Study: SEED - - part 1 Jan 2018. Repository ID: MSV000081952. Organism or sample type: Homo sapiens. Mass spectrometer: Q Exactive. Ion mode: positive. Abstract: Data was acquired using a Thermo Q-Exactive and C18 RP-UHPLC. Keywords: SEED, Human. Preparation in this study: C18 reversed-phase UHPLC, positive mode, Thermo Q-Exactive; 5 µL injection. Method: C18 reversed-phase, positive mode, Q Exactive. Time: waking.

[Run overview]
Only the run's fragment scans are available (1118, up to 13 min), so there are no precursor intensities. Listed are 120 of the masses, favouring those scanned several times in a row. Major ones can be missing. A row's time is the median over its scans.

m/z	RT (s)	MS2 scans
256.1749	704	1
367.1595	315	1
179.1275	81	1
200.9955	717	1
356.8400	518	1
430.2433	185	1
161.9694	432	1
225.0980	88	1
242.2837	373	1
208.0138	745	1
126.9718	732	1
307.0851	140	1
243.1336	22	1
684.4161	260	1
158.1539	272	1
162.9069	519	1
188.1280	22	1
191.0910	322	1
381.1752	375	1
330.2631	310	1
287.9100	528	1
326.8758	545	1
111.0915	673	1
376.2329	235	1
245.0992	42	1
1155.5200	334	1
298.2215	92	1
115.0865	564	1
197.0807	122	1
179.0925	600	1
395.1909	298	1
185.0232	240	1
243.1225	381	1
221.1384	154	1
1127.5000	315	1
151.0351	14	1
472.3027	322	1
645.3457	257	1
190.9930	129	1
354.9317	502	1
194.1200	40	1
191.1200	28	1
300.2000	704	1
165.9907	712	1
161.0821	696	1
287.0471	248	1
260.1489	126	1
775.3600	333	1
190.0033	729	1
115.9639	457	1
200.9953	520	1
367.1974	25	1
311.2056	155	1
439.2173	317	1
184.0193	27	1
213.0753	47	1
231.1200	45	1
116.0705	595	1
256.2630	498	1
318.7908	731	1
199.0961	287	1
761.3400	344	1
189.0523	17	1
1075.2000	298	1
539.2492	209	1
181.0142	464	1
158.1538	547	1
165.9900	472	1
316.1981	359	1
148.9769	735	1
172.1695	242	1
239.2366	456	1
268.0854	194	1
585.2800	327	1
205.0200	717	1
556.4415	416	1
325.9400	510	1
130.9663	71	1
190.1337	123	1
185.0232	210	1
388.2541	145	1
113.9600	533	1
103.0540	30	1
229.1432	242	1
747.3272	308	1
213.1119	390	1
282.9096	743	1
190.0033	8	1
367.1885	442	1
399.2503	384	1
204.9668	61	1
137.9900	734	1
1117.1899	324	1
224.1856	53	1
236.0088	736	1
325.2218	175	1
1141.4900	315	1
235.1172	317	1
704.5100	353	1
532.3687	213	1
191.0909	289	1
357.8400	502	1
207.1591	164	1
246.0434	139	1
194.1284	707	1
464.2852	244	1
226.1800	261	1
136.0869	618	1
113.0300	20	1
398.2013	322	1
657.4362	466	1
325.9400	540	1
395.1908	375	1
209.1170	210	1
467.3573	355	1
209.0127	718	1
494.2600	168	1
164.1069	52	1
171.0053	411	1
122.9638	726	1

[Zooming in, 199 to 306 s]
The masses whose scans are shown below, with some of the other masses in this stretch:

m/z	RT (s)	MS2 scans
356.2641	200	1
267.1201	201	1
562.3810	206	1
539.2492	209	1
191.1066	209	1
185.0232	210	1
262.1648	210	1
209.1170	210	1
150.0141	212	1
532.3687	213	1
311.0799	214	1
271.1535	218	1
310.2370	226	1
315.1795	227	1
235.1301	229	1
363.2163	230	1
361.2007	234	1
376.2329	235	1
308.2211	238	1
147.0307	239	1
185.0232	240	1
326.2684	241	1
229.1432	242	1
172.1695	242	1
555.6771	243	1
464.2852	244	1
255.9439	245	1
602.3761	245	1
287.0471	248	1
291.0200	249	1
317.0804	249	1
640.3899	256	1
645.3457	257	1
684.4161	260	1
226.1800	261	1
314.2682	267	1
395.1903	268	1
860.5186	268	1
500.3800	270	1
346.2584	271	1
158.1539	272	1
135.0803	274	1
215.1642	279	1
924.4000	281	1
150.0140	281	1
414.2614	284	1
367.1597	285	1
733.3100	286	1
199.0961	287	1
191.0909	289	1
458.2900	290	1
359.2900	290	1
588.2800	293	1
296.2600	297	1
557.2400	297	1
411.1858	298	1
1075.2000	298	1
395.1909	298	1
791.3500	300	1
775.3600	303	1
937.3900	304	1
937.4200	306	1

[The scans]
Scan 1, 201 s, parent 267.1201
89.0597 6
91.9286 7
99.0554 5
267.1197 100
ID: The ion is C12H20NaO5+. This ion alone may not settle the call.

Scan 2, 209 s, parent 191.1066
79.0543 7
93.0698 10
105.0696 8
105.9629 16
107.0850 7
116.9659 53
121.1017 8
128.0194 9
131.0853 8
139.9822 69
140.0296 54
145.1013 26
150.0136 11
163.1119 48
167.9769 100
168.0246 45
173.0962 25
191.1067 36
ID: Mass differences fit H2O to 173.0962, CO to 163.1119, CH2O2 to 145.1013. Fragments: 173.0962 C12H13O+, 163.1119 C11H15O+, 145.1013 C11H13+, 131.0853 C10H11+, 121.1017 C9H13+, 93.0698 C7H9+. Ion formula probably C12H15O2+. Possibly formed in the source. Much of the strong signal is not assigned to this ion.

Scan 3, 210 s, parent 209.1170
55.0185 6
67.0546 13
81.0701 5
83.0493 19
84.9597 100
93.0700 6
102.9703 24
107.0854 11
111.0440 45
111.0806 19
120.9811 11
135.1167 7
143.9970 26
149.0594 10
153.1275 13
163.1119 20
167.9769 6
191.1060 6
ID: Mass differences fit CH2O2 to 163.1119. Fragments: 163.1119 C11H15O+, 111.0440 C6H7O2+. The ion is C12H17O3+. Possibly formed in the source. Much of the strong signal is not assigned to this ion.

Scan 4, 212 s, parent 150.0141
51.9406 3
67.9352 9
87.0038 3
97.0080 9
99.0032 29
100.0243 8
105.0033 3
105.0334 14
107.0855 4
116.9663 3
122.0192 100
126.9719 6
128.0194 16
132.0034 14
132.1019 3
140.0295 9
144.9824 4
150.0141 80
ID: Likely magnesium adduct ion: MgC4H7O3Na+.

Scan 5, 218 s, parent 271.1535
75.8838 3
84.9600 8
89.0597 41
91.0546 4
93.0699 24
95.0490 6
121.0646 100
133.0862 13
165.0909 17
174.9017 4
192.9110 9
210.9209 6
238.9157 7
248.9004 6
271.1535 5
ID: Assigned product ions: 165.0909 C10H13O2+, 133.0862 C6H13O3+, 121.0646 C8H9O+, 95.0490 C6H7O+, 93.0699 C7H9+, 89.0597 C4H9O2+. [M+H]+ of C14H22O5, probably 2-[2-[2-(2-phenoxyethoxy)ethoxy]ethoxy]ethanol, OCCOCCOCCOCCOc1ccccc1. Class: Phenol ethers.
Chance of each structure for C14H22O5 [M+H]+:
  75% 2-[2-[2-(2-phenoxyethoxy)ethoxy]ethoxy]ethanol, OCCOCCOCCOCCOc1ccccc1
  25% other

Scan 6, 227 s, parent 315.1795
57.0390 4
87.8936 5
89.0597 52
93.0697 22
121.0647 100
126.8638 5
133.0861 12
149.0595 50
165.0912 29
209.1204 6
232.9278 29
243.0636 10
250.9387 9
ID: Peaks explained: 165.0912 C10H13O2+, 149.0595 C9H9O2+, 121.0647 C8H9O+, 89.0597 C4H9O2+. [M+H]+ of C16H26O6, probably 2-[2-[2-[2-(2-phenoxyethoxy)ethoxy]ethoxy]ethoxy]ethanol, OCCOCCOCCOCCOCCOc1ccccc1. Class: Phenol ethers.
Chance of each structure for C16H26O6 [M+H]+:
  71% 2-[2-[2-[2-(2-phenoxyethoxy)ethoxy]ethoxy]ethoxy]ethanol, OCCOCCOCCOCCOCCOc1ccccc1
  29% other

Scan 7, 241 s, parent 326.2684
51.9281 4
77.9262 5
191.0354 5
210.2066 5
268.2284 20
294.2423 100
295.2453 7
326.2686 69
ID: Mass differences fit CH4O to 294.2423. Likely formula C19H35NO3 ([M+H]+, ion C19H36NO3+).

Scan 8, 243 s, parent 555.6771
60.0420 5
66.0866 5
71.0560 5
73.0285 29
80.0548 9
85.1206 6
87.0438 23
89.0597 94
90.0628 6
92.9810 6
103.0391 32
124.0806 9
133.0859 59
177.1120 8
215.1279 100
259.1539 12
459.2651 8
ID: Low-mass fragments fit 133.0859 C6H13O3+, 103.0391 C4H7O3+, 89.0597 C4H9O2+, 87.0438 C4H7O2+, 73.0285 C3H5O2+. Often a marker: 133.0859 (polyethylene glycol unit), 89.0597 (polyethylene glycol unit); isomers are possible. Formula: undetermined. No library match.

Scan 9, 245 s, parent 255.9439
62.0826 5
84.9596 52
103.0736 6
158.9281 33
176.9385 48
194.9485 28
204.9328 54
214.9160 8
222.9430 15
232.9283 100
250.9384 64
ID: Reads as inorganic or metal-containing ion.

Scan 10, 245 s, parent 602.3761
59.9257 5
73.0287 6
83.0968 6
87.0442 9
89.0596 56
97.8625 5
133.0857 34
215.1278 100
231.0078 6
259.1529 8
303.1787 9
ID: Fragment formulas: 215.1278 C11H19O4+, 133.0857 C6H13O3+, 89.0596 C4H9O2+. Ion formula probably C27H56NO13+.
Chance of each structure for C27H52O13 [M+NH4]+:
  6% O=C(O)CCCCCCCC(=O)OCCOCCOCCOCCOCCOCCOCCOCCOCCO (in silico)
  5% C#CCOCCOCCOCCOCCOCCOCCOCCOCCOCCOCCOCCOCCO
  89% other

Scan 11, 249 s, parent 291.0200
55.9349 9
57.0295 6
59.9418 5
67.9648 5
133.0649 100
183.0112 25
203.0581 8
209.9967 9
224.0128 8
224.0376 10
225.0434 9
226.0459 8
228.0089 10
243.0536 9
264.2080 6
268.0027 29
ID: Likely iron adduct ion: FeC13H12N2ONa+.

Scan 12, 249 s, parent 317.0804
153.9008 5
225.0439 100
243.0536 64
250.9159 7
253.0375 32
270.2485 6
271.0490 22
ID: Reads as siloxane background ion.

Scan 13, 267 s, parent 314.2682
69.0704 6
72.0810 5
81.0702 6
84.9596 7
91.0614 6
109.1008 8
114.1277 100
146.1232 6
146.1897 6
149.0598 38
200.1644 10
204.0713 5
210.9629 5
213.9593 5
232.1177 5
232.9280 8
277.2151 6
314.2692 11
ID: The ion is C18H36NO3+. A better scan would help confirm this.

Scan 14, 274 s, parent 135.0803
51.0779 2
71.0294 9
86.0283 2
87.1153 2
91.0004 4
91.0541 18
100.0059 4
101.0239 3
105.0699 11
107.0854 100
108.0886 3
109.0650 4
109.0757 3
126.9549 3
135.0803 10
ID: Mass differences fit CO to 107.0854, CH2O to 105.0699. Peaks explained: 109.0650 C7H9O+, 107.0854 C8H11+, 105.0699 C8H9+, 91.0541 C7H7+. Likely formula C9H10O ([M+H]+, ion C9H11O+). Class: Benzene and substituted derivatives.
Chance of each structure for C9H10O [M+H]+:
  15% 3,4-Dimethylbenzaldehyde, Cc1ccc(C=O)cc1C
  7% 2,4-Dimethylbenzaldehyde, Cc1ccc(C=O)c(C)c1
  4% 3,5-Dimethylbenzaldehyde, Cc1cc(C)cc(C=O)c1
  74% other

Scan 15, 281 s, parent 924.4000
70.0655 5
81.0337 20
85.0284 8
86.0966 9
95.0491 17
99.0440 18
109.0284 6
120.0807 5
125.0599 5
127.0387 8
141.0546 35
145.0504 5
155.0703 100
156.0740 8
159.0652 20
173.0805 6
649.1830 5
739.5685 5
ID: Low-mass fragments fit 159.0652 C7H11O4+, 155.0703 C8H11O3+, 141.0546 C7H9O3+, 99.0440 C5H7O2+, 81.0337 C5H5O+. Formula: undetermined. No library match.

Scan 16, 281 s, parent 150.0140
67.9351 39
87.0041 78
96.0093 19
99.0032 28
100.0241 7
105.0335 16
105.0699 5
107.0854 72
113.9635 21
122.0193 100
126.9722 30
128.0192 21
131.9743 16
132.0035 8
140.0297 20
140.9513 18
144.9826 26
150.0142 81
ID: Mass differences fit CO to 122.0193. Formula: undetermined. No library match.

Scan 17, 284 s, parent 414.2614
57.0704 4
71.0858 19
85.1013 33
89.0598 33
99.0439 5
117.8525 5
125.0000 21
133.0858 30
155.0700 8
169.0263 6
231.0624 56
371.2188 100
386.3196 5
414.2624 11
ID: Assigned ions: 371.2188 C16H36O7P+, 231.0624 C6H16O7P+. Ion formula probably C18H41NO7P+.

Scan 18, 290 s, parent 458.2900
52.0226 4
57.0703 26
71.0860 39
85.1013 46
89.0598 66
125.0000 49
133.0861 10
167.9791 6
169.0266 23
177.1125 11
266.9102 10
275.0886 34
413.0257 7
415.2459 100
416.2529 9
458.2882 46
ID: Low-mass fragments fit 133.0861 C6H13O3+, 89.0598 C4H9O2+, 85.1013 C6H13+, 71.0860 C5H11+, 57.0703 C4H9+. Often a marker: 89.0598 (polyethylene glycol unit); isomers are possible. Formula: undetermined. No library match.

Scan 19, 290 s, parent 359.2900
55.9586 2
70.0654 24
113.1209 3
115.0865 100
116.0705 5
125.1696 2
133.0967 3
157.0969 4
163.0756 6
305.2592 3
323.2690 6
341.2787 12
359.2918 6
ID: Mass differences fit H2O to 341.2787. Fragment formulas: 341.2787 C19H37N2O3+, 323.2690 C19H35N2O2+, 163.0756 C10H11O2+, 116.0705 C5H10NO2+, 115.0865 C5H11N2O+, 70.0654 C4H8N+. [M+H]+ of C19H38N2O4; probably 3-hydroxytetradecanoyl ornithine, CCCCCCCCCCCC(O)CC(=O)NC(CCCN)C(=O)O or a near isomer. Class: Carboxylic acids and derivatives.

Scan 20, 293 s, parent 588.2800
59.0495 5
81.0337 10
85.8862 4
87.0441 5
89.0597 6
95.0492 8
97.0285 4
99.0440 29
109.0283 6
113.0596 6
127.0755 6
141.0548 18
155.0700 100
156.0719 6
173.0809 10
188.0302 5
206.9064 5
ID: Formula candidates: C31H42NO10+, score 0.75. Top candidate: [M+NH4]+ of C31H38O10. If C31H42NO10+: peaks explained: 155.0700 C8H11O3+, 141.0548 C7H9O3+, 99.0440 C5H7O2+, 81.0337 C5H5O+. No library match.

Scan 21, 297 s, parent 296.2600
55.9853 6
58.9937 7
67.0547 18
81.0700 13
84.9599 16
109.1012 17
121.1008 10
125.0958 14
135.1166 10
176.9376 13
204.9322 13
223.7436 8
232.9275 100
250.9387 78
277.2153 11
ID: Reads as inorganic or metal-containing ion.

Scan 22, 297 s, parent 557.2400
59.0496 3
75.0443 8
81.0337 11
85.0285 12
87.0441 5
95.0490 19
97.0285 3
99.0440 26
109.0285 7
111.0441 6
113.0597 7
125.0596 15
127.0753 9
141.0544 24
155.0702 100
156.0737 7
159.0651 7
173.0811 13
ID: Low-mass fragments fit 155.0702 C8H11O3+, 141.0544 C7H9O3+, 125.0596 C7H9O2+, 99.0440 C5H7O2+, 95.0490 C6H7O+. Formula candidates: C30H37O10+, score 0.20. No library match.

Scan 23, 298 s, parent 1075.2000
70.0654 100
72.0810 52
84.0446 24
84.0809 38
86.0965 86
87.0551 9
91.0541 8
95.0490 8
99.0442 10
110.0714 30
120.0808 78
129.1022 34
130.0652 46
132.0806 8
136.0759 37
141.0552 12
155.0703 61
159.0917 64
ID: Low-mass fragments fit 159.0917 C10H11N2+, 155.0703 C8H11O3+, 120.0808 C8H10N+, 86.0965 C5H12N+, 70.0654 C4H8N+. Often a marker: 159.0917 (tryptophan immonium), 120.0808 (phenylalanine immonium), 86.0965 (leucine or isoleucine immonium); isomers are possible. Formula: undetermined. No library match.

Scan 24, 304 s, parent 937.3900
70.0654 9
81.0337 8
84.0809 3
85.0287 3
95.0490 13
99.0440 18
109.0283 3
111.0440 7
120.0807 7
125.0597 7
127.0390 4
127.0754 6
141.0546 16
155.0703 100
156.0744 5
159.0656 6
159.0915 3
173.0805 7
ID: Low-mass fragments fit 155.0703 C8H11O3+, 141.0546 C7H9O3+, 99.0440 C5H7O2+, 95.0490 C6H7O+, 70.0654 C4H8N+. Formula: undetermined. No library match.

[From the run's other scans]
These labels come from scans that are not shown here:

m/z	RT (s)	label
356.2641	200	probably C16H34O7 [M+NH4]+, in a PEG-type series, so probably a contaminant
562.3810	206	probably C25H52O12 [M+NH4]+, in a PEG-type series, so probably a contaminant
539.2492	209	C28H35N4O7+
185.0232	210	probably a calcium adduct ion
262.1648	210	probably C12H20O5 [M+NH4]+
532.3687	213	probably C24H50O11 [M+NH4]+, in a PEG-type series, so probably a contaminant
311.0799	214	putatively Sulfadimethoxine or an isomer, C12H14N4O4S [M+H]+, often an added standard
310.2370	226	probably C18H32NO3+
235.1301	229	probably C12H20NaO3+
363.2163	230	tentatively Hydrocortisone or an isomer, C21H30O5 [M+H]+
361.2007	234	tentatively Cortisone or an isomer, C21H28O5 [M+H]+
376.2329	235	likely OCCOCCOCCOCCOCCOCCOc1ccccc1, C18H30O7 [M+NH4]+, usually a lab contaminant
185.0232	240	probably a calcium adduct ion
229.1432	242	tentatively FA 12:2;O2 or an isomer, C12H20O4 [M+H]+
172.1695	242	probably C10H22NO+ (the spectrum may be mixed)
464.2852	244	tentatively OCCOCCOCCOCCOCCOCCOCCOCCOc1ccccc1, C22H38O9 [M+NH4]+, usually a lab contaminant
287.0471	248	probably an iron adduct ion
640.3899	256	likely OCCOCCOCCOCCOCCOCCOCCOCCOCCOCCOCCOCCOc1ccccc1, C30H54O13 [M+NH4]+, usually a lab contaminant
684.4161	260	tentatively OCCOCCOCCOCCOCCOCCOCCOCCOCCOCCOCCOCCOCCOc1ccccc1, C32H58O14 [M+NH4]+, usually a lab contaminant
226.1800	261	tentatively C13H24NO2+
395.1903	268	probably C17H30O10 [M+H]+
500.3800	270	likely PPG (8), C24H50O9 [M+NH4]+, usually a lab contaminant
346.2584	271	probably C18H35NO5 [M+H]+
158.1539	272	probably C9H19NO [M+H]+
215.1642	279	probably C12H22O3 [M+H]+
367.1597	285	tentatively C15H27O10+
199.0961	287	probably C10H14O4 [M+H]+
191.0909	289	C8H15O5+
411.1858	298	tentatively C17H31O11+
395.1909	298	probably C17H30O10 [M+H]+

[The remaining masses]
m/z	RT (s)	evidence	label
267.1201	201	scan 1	probably C12H20NaO5+
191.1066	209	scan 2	tentatively C12H15O2+ (the spectrum may be mixed)
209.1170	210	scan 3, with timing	probably [M+H-2H2O]+ of the molecule that gives 262.1648 (C12H20O5)
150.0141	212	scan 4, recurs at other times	probably a magnesium adduct ion (perhaps background, or a peak's tail)
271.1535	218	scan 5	likely 2-[2-[2-(2-phenoxyethoxy)ethoxy]ethoxy]ethanol, C14H22O5 [M+H]+, usually a lab contaminant
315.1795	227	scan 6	likely 2-[2-[2-[2-(2-phenoxyethoxy)ethoxy]ethoxy]ethoxy]ethanol, C16H26O6 [M+H]+, usually a lab contaminant
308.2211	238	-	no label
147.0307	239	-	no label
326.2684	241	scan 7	probably C19H35NO3 [M+H]+
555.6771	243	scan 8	no label
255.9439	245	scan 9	probably an inorganic or metal-containing ion
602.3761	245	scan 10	tentatively C27H56NO13+
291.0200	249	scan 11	probably an iron adduct ion
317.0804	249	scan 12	probably a siloxane background ion
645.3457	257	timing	probably [M+Na]+ of the molecule that gives 640.3899 (C30H54O13), usually a lab contaminant
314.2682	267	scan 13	probably C18H36NO3+
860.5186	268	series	probably a PEG-type polymer or detergent, in a series 44.026 Da apart in neutral mass
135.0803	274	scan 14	probably C9H10O [M+H]+
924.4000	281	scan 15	no label
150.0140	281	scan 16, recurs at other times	no label (perhaps background, or a peak's tail)
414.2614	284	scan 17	tentatively C18H41NO7P+
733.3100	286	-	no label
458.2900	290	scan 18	no label
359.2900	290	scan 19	likely 3-hydroxytetradecanoyl ornithine or an isomer, C19H38N2O4 [M+H]+
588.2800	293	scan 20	no label
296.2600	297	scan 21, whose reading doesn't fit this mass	no label
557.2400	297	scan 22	no label
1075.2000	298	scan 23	no label
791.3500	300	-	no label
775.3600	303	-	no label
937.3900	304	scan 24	no label
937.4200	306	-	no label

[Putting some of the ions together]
- At 210 s, 2 masses probably come from one molecule, C12H20O5: 262.1648 [M+NH4]+ and 209.1170 [M+H-2H2O]+.
- At 256 s, 2 masses probably come from one molecule, likely OCCOCCOCCOCCOCCOCCOCCOCCOCCOCCOCCOCCOc1ccccc1 (C30H54O13), usually a lab contaminant: 640.3899 [M+NH4]+ and 645.3457 [M+Na]+.